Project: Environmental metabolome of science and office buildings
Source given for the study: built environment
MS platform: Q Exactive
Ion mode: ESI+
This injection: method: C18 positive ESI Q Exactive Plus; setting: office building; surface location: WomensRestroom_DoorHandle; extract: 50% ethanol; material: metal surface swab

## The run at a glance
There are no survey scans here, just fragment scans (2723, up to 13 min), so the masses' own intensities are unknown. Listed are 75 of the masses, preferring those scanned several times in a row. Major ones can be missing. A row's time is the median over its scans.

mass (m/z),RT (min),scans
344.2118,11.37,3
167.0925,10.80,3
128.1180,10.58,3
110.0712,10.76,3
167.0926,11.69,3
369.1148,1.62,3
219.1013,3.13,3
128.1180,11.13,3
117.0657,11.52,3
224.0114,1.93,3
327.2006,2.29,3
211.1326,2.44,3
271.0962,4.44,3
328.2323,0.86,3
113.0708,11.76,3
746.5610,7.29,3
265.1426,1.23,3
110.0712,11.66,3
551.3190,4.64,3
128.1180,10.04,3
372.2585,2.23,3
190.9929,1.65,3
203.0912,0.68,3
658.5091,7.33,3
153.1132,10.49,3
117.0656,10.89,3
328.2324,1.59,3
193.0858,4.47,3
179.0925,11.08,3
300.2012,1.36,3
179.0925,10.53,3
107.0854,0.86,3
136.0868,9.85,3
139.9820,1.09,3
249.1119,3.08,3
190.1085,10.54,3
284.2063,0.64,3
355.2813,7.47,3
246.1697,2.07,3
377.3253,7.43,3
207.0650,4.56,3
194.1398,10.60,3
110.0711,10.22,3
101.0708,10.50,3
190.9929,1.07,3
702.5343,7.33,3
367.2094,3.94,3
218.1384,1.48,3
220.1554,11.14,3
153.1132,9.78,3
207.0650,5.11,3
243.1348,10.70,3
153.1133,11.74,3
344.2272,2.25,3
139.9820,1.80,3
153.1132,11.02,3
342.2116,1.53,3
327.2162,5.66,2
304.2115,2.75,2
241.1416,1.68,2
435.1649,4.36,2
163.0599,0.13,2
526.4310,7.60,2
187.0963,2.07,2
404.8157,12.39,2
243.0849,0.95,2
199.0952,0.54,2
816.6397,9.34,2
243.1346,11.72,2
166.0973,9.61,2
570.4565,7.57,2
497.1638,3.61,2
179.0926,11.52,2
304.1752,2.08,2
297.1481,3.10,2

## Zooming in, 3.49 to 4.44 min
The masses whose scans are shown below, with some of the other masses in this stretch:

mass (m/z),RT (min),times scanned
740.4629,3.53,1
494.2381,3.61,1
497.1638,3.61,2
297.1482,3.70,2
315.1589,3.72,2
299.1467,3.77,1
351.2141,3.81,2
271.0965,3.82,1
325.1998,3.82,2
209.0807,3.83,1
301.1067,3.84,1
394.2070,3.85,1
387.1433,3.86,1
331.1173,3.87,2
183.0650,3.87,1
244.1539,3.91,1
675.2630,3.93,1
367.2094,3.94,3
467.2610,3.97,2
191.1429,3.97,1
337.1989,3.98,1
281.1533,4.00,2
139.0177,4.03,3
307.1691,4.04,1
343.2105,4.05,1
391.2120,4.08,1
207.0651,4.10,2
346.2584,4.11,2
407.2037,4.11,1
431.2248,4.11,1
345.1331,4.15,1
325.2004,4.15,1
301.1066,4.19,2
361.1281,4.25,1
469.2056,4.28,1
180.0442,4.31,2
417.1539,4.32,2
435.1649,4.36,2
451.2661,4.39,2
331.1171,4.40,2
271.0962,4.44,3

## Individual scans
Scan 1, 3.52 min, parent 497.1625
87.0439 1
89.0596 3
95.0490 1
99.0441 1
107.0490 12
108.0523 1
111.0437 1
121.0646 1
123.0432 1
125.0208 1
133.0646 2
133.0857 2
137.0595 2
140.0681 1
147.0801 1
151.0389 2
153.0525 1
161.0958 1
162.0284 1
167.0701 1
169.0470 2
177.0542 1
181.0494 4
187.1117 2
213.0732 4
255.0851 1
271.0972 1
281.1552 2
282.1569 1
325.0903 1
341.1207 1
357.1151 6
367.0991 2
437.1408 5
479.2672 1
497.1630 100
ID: Ion C21H30NaO12+, likely [M+Na]+ of C21H30O12; structure open. Confidence 0.97.
Peak formulas, by exact mass:
  m/z 87.0439 C4H7O2+
  m/z 89.0596 C4H9O2+
  m/z 95.0490 C6H7O+
  m/z 99.0441 C5H7O2+
  m/z 107.0490 C7H7O+
  m/z 111.0437 C6H7O2+
  m/z 121.0646 C8H9O+
  m/z 123.0432 C7H7O2+
  m/z 125.0208 C4H6NaO3+
  m/z 133.0646 C9H9O+
  m/z 133.0857 C6H13O3+
  m/z 137.0595 C8H9O2+
  m/z 147.0801 C10H11O+
  m/z 151.0389 C8H7O3+
  m/z 153.0525 C6H10NaO3+
  m/z 161.0958 C11H13O+
  m/z 162.0284 C7H7NaO3+•
  m/z 167.0701 C9H11O3+
  m/z 169.0470 C6H10NaO4+
  m/z 177.0542 C10H9O3+
  m/z 181.0494 C9H9O4+
  m/z 187.1117 C13H15O+
  m/z 213.0732 C8H14NaO5+
  m/z 255.0851 C12H15O6+
  m/z 325.0903 C15H17O8+
  m/z 341.1207 C14H22NaO8+
  m/z 357.1151 C14H22NaO9+
  m/z 367.0991 C15H20NaO9+
  m/z 437.1408 C19H26NaO10+ (C2H4O2 lost)
  m/z 497.1630 C21H30NaO12+ precursor

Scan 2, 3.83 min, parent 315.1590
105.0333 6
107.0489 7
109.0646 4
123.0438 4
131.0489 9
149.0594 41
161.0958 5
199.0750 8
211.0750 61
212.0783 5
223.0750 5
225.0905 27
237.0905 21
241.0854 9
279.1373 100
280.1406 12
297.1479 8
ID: Composition C19H23O4+; not identified further. Confidence 1.00.
Peak formulas, by exact mass:
  m/z 105.0333 C7H5O+
  m/z 107.0489 C7H7O+
  m/z 109.0646 C7H9O+
  m/z 123.0438 C7H7O2+
  m/z 131.0489 C9H7O+
  m/z 149.0594 C9H9O2+
  m/z 161.0958 C11H13O+
  m/z 199.0750 C13H11O2+
  m/z 211.0750 C14H11O2+
  m/z 225.0905 C15H13O2+ (C4H10O2 lost)
  m/z 237.0905 C16H13O2+
  m/z 241.0854 C15H13O3+ (C4H10O lost)
  m/z 279.1373 C19H19O2+ (2 H2O lost)
  m/z 297.1479 C19H21O3+ (H2O lost)

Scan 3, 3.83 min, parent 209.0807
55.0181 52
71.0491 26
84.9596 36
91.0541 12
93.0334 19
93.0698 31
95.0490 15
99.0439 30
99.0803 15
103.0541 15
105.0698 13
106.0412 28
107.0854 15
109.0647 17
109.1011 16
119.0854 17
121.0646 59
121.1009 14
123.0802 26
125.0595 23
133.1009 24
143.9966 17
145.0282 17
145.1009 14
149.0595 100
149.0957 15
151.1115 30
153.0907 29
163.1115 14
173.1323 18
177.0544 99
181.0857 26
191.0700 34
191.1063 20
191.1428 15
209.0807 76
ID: Composition C11H13O4+; not identified further. Confidence 1.00.
Peak formulas, by exact mass:
  m/z 55.0181 C3H3O+
  m/z 71.0491 C4H7O+
  m/z 91.0541 C7H7+
  m/z 93.0334 C6H5O+
  m/z 93.0698 C7H9+
  m/z 95.0490 C6H7O+
  m/z 99.0439 C5H7O2+
  m/z 103.0541 C8H7+
  m/z 105.0698 C8H9+
  m/z 106.0412 C7H6O+•
  m/z 107.0854 C8H11+
  m/z 109.0647 C7H9O+
  m/z 109.1011 C8H13+ (C3O4 lost)
  m/z 119.0854 C9H11+ (C2H2O4 lost)
  m/z 121.0646 C8H9O+ (C3H4O3 lost)
  m/z 121.1009 C9H13+ (C2O4 lost)
  m/z 123.0802 C8H11O+ (C3H2O3 lost)
  m/z 125.0595 C7H9O2+ (C4H4O2 lost)
  m/z 145.0282 C9H5O2+
  m/z 149.0595 C9H9O2+ (C2H4O2 lost)
  m/z 153.0907 C9H13O2+ (C2O2 lost)
  m/z 177.0544 C10H9O3+ (CH4O lost)
  m/z 181.0857 C10H13O3+ (CO lost)
  m/z 191.0700 C11H11O3+ (H2O lost)
  m/z 209.0807 C11H13O4+ precursor

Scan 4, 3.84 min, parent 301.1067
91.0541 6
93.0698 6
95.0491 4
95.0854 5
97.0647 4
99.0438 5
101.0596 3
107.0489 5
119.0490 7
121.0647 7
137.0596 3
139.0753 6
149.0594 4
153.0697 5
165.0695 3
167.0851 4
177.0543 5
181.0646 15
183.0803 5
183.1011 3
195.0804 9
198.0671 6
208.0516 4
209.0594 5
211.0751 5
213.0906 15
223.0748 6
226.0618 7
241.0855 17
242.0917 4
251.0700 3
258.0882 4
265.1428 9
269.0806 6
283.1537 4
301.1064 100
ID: Composition C17H17O5+; not identified further. Confidence 1.00.
Peak formulas, by exact mass:
  m/z 91.0541 C7H7+
  m/z 93.0698 C7H9+
  m/z 95.0491 C6H7O+
  m/z 95.0854 C7H11+
  m/z 97.0647 C6H9O+
  m/z 99.0438 C5H7O2+
  m/z 101.0596 C5H9O2+
  m/z 107.0489 C7H7O+
  m/z 119.0490 C8H7O+
  m/z 121.0647 C8H9O+
  m/z 137.0596 C8H9O2+
  m/z 139.0753 C8H11O2+
  m/z 149.0594 C9H9O2+
  m/z 153.0697 C12H9+
  m/z 165.0695 C13H9+
  m/z 167.0851 C13H11+
  m/z 177.0543 C10H9O3+
  m/z 181.0646 C13H9O+
  m/z 183.0803 C13H11O+
  m/z 195.0804 C14H11O+
  m/z 198.0671 C13H10O2+•
  m/z 208.0516 C14H8O2+•
  m/z 209.0594 C14H9O2+ (C3H8O3 lost)
  m/z 211.0751 C14H11O2+ (C3H6O3 lost)
  m/z 213.0906 C14H13O2+ (C3H4O3 lost)
  m/z 223.0748 C15H11O2+ (C2H6O3 lost)
  m/z 226.0618 C14H10O3+•
  m/z 241.0855 C15H13O3+ (C2H4O2 lost)
  m/z 251.0700 C16H11O3+
  m/z 258.0882 C15H14O4+•
  m/z 269.0806 C16H13O4+ (CH4O lost)
  m/z 301.1064 C17H17O5+ precursor

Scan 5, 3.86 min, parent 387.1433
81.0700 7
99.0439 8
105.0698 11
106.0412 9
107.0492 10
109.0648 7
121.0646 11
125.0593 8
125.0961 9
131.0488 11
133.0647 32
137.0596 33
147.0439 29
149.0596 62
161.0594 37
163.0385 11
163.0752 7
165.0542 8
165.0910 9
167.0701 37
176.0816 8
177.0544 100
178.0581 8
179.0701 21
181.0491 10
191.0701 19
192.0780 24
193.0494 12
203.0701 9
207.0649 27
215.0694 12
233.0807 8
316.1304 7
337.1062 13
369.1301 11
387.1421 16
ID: Composition C21H23O7+; not identified further. Confidence 0.99.
Peak formulas, by exact mass:
  m/z 81.0700 C6H9+
  m/z 99.0439 C5H7O2+
  m/z 105.0698 C8H9+
  m/z 107.0492 C7H7O+
  m/z 109.0648 C7H9O+
  m/z 121.0646 C8H9O+
  m/z 125.0593 C7H9O2+
  m/z 125.0961 C8H13O+
  m/z 131.0488 C9H7O+
  m/z 133.0647 C9H9O+
  m/z 137.0596 C8H9O2+
  m/z 147.0439 C9H7O2+
  m/z 149.0596 C9H9O2+
  m/z 161.0594 C10H9O2+
  m/z 163.0385 C9H7O3+
  m/z 163.0752 C10H11O2+
  m/z 165.0542 C9H9O3+
  m/z 165.0910 C10H13O2+
  m/z 167.0701 C9H11O3+
  m/z 177.0544 C10H9O3+
  m/z 179.0701 C10H11O3+
  m/z 181.0491 C9H9O4+
  m/z 191.0701 C11H11O3+
  m/z 192.0780 C11H12O3+•
  m/z 193.0494 C10H9O4+
  m/z 203.0701 C12H11O3+
  m/z 207.0649 C11H11O4+
  m/z 215.0694 C13H11O3+
  m/z 233.0807 C13H13O4+
  m/z 337.1062 C20H17O5+
  m/z 387.1421 C21H23O7+ precursor

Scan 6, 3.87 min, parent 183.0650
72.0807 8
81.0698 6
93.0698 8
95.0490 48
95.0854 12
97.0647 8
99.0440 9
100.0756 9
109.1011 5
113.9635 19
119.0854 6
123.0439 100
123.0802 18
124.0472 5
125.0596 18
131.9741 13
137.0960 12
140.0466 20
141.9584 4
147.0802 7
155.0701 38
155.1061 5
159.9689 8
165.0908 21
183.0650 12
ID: Tentative: Syringaldehyde (C9H10O4, [M+H]+), COc1cc(C=O)cc(OC)c1O, or a close isomer. Compound class: Benzenoids > Phenols.
Peak formulas, by exact mass:
  m/z 95.0490 C6H7O+ (C3H4O3 lost)
  m/z 123.0439 C7H7O2+ (C2H4O2 lost)
  m/z 140.0466 C7H8O3+•
  m/z 155.0701 C8H11O3+ (CO lost)
  m/z 183.0650 C9H11O4+ precursor

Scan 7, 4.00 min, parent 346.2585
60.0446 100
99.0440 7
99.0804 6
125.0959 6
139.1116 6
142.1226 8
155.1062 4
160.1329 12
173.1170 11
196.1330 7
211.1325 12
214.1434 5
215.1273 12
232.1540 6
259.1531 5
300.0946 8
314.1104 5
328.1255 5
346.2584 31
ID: Best ion formula, uncertain: C18H36NO5+. A better scan would help confirm this. Confidence 0.76.
Peak formulas, by exact mass:
  m/z 60.0446 C2H6NO+
  m/z 99.0440 C5H7O2+
  m/z 99.0804 C6H11O+
  m/z 125.0959 C8H13O+
  m/z 139.1116 C9H15O+
  m/z 142.1226 C8H16NO+
  m/z 155.1062 C9H15O2+
  m/z 160.1329 C8H18NO2+
  m/z 173.1170 C9H17O3+
  m/z 214.1434 C11H20NO3+
  m/z 215.1273 C11H19O4+
  m/z 232.1540 C11H22NO4+
  m/z 259.1531 C13H23O5+ (C5H13N lost)
  m/z 346.2584 C18H36NO5+ precursor

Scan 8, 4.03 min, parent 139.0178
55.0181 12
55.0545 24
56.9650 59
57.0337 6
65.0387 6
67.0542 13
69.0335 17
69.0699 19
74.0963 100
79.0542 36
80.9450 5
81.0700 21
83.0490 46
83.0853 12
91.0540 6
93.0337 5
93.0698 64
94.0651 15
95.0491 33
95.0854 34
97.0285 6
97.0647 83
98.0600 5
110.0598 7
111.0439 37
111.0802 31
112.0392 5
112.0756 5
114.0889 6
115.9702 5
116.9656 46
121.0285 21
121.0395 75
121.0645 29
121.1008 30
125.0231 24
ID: Small ions: 65.0387 C5H5+, 57.0337 C3H5O+, 55.0545 C4H7+.

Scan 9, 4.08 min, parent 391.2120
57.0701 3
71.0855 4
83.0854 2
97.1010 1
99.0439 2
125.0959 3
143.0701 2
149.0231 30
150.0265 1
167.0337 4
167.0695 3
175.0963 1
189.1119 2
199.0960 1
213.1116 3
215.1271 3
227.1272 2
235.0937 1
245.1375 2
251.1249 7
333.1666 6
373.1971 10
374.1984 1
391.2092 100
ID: Ion C22H31O6+, likely [M+H]+ of C22H30O6; structure open. A better scan would help confirm this. Confidence 0.75.
Peak formulas, by exact mass:
  m/z 57.0701 C4H9+
  m/z 71.0855 C5H11+
  m/z 83.0854 C6H11+
  m/z 97.1010 C7H13+
  m/z 99.0439 C5H7O2+
  m/z 125.0959 C8H13O+
  m/z 143.0701 C7H11O3+
  m/z 149.0231 C8H5O3+
  m/z 167.0337 C8H7O4+
  m/z 167.0695 C9H11O3+
  m/z 175.0963 C8H15O4+
  m/z 189.1119 C9H17O4+
  m/z 199.0960 C10H15O4+
  m/z 213.1116 C11H17O4+
  m/z 215.1271 C11H19O4+
  m/z 227.1272 C12H19O4+
  m/z 245.1375 C12H21O5+
  m/z 391.2092 C22H31O6+ precursor

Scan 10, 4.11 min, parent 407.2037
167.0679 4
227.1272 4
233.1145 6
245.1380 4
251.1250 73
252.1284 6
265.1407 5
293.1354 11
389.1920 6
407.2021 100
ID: Best ion formula, uncertain: C20H32NaO7+. A better scan would help confirm this. Confidence 0.82.
Peak formulas, by exact mass:
  m/z 167.0679 C7H12NaO3+
  m/z 227.1272 C12H19O4+
  m/z 233.1145 C12H18NaO3+
  m/z 245.1380 C12H21O5+
  m/z 251.1250 C12H20NaO4+
  m/z 265.1407 C13H22NaO4+
  m/z 293.1354 C14H22NaO5+
  m/z 389.1920 C20H30NaO6+ (H2O lost)
  m/z 407.2021 C20H32NaO7+ precursor

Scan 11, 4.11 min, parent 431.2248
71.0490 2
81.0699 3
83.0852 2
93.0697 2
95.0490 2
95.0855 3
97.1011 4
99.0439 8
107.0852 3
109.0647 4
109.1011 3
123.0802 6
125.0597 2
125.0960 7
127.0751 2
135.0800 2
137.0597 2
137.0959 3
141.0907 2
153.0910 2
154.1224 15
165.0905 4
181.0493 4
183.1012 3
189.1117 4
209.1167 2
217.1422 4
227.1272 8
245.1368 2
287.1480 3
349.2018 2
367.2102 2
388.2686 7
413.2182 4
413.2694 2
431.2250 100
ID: Best ion formula, uncertain: C19H36NaO9+. Another ion of the same compound would help confirm this. Confidence 0.68.
Peak formulas, by exact mass:
  m/z 71.0490 C4H7O+
  m/z 81.0699 C6H9+
  m/z 83.0852 C6H11+
  m/z 93.0697 C7H9+
  m/z 95.0490 C6H7O+
  m/z 95.0855 C7H11+
  m/z 97.1011 C7H13+
  m/z 99.0439 C5H7O2+
  m/z 107.0852 C8H11+
  m/z 109.0647 C7H9O+
  m/z 109.1011 C8H13+
  m/z 123.0802 C8H11O+
  m/z 125.0597 C7H9O2+
  m/z 125.0960 C8H13O+
  m/z 127.0751 C7H11O2+
  m/z 135.0800 C9H11O+
  m/z 137.0597 C8H9O2+
  m/z 137.0959 C9H13O+
  m/z 141.0907 C8H13O2+
  m/z 153.0910 C9H13O2+
  m/z 165.0905 C10H13O2+
  m/z 181.0493 C9H9O4+
  m/z 183.1012 C10H15O3+
  m/z 189.1117 C9H17O4+
  m/z 209.1167 C12H17O3+
  m/z 217.1422 C11H21O4+
  m/z 227.1272 C12H19O4+
  m/z 287.1480 C14H23O6+
  m/z 431.2250 C19H36NaO9+ precursor

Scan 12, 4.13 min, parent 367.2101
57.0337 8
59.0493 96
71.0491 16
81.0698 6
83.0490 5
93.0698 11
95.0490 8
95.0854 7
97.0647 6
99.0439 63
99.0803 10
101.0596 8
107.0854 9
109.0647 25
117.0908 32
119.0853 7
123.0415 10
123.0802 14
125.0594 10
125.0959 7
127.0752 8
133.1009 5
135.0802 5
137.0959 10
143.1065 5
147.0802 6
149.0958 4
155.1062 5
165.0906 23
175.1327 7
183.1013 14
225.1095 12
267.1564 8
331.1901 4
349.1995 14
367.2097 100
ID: Best ion formula, uncertain: C18H32NaO6+. A better scan would help confirm this. Confidence 0.59.
Peak formulas, by exact mass:
  m/z 57.0337 C3H5O+
  m/z 59.0493 C3H7O+
  m/z 71.0491 C4H7O+
  m/z 81.0698 C6H9+
  m/z 83.0490 C5H7O+
  m/z 93.0698 C7H9+
  m/z 95.0490 C6H7O+
  m/z 95.0854 C7H11+
  m/z 97.0647 C6H9O+
  m/z 99.0439 C5H7O2+
  m/z 99.0803 C6H11O+
  m/z 101.0596 C5H9O2+
  m/z 107.0854 C8H11+
  m/z 109.0647 C7H9O+
  m/z 117.0908 C6H13O2+
  m/z 119.0853 C9H11+
  m/z 123.0415 C5H8NaO2+
  m/z 123.0802 C8H11O+
  m/z 125.0594 C7H9O2+
  m/z 125.0959 C8H13O+
  m/z 127.0752 C7H11O2+
  m/z 133.1009 C10H13+
  m/z 135.0802 C9H11O+
  m/z 137.0959 C9H13O+
  m/z 143.1065 C8H15O2+
  m/z 147.0802 C10H11O+
  m/z 149.0958 C10H13O+
  m/z 155.1062 C9H15O2+
  m/z 165.0906 C10H13O2+
  m/z 175.1327 C9H19O3+
  m/z 183.1013 C10H15O3+
  m/z 225.1095 C10H18NaO4+
  m/z 267.1564 C13H24NaO4+
  m/z 367.2097 C18H32NaO6+ precursor

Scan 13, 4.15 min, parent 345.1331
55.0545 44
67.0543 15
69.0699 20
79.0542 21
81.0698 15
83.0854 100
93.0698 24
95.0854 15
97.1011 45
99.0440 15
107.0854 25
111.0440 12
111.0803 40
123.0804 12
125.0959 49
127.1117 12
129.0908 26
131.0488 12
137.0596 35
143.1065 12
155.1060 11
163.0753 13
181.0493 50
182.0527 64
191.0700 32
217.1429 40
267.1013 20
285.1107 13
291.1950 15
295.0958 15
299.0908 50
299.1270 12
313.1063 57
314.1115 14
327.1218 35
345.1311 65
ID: Ion C19H21O6+, likely [M+H]+ of C19H20O6; structure open. Confidence 0.82.
Peak formulas, by exact mass:
  m/z 55.0545 C4H7+
  m/z 67.0543 C5H7+
  m/z 69.0699 C5H9+
  m/z 79.0542 C6H7+
  m/z 81.0698 C6H9+
  m/z 83.0854 C6H11+
  m/z 93.0698 C7H9+
  m/z 95.0854 C7H11+
  m/z 97.1011 C7H13+
  m/z 99.0440 C5H7O2+
  m/z 107.0854 C8H11+
  m/z 111.0440 C6H7O2+
  m/z 111.0803 C7H11O+
  m/z 123.0804 C8H11O+
  m/z 125.0959 C8H13O+
  m/z 127.1117 C8H15O+
  m/z 129.0908 C7H13O2+
  m/z 131.0488 C9H7O+
  m/z 137.0596 C8H9O2+
  m/z 143.1065 C8H15O2+
  m/z 155.1060 C9H15O2+
  m/z 163.0753 C10H11O2+
  m/z 181.0493 C9H9O4+
  m/z 191.0700 C11H11O3+
  m/z 267.1013 C17H15O3+ (C2H6O3 lost)
  m/z 295.0958 C18H15O4+
  m/z 299.0908 C17H15O5+ (C2H6O lost)
  m/z 299.1270 C18H19O4+ (CH2O2 lost)
  m/z 313.1063 C18H17O5+ (CH4O lost)
  m/z 327.1218 C19H19O5+ (H2O lost)
  m/z 345.1311 C19H21O6+ precursor

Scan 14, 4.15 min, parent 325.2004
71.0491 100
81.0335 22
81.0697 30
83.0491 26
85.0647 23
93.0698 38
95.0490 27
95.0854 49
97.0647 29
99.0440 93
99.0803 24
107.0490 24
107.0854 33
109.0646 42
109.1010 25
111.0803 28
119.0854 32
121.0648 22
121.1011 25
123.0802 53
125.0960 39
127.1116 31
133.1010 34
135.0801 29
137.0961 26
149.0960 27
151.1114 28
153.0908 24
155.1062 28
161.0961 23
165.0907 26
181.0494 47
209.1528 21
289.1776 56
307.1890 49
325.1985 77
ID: Mass differences fit H2O to 307.1890. Small ions: 155.1062 C9H15O2+, 153.0908 C9H13O2+, 151.1114 C10H15O+, 149.0960 C10H13O+, 137.0961 C9H13O+, 135.0801 C9H11O+, 133.1010 C10H13+, 127.1116 C8H15O+, 125.0960 C8H13O+, 123.0802 C8H11O+, 121.1011 C9H13+, 121.0648 C8H9O+, 119.0854 C9H11+, 111.0803 C7H11O+, 109.1010 C8H13+, 109.0646 C7H9O+, 107.0854 C8H11+, 107.0490 C7H7O+, 99.0803 C6H11O+, 99.0440 C5H7O2+, 97.0647 C6H9O+, 95.0854 C7H11+, 95.0490 C6H7O+, 93.0698 C7H9+, 85.0647 C5H9O+, 83.0491 C5H7O+, 81.0697 C6H9+, 81.0335 C5H5O+, 71.0491 C4H7O+.

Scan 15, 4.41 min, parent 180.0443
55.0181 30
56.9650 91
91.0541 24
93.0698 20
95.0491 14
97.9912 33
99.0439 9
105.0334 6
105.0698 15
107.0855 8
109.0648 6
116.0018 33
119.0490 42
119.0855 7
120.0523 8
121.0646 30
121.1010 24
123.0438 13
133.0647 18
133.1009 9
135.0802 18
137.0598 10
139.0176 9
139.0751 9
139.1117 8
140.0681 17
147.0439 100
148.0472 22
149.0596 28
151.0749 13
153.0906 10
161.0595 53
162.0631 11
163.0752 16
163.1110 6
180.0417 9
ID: Probably not a sample metabolite as such: calcium adduct ion, CaC6H10N3O+. Confidence 0.69.

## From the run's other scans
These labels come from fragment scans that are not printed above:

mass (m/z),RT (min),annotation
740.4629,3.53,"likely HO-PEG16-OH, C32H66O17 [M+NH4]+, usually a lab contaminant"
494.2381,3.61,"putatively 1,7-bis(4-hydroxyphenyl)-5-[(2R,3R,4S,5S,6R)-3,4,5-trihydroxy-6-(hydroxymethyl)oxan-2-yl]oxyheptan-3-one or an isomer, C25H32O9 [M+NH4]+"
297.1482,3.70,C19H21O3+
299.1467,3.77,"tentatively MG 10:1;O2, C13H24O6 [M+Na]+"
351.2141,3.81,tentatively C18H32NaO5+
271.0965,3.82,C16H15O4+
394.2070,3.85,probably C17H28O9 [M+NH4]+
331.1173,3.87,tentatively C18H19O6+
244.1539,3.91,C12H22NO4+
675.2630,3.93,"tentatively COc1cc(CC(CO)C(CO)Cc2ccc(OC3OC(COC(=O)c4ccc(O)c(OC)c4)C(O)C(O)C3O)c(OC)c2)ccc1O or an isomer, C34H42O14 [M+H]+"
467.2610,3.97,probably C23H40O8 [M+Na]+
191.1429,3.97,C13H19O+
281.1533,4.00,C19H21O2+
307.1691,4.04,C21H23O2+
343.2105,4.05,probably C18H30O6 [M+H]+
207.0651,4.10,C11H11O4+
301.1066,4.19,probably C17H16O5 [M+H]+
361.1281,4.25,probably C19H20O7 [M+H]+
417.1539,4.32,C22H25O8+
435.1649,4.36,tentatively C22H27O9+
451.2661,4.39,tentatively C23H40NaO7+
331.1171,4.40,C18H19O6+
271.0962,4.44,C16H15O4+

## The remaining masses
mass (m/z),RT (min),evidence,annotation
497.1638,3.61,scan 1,probably C21H30O12 [M+Na]+
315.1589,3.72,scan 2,C19H23O4+
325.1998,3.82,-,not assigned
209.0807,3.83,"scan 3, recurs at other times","C11H13O4+ (perhaps background, or a peak's tail)"
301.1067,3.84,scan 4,C17H17O5+
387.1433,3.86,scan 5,C21H23O7+
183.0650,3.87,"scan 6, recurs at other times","tentatively Syringaldehyde or an isomer, C9H10O4 [M+H]+ (perhaps background, or a peak's tail)"
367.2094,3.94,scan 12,tentatively C18H32NaO6+
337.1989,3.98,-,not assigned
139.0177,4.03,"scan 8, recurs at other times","not assigned (perhaps background, or a peak's tail)"
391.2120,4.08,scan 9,probably C22H30O6 [M+H]+
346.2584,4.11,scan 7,tentatively C18H36NO5+
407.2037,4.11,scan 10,tentatively C20H32NaO7+
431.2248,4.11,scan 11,tentatively C19H36NaO9+
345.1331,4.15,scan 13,probably C19H20O6 [M+H]+
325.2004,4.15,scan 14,not assigned
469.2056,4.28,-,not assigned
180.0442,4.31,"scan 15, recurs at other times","probably a calcium adduct ion (perhaps background, or a peak's tail)"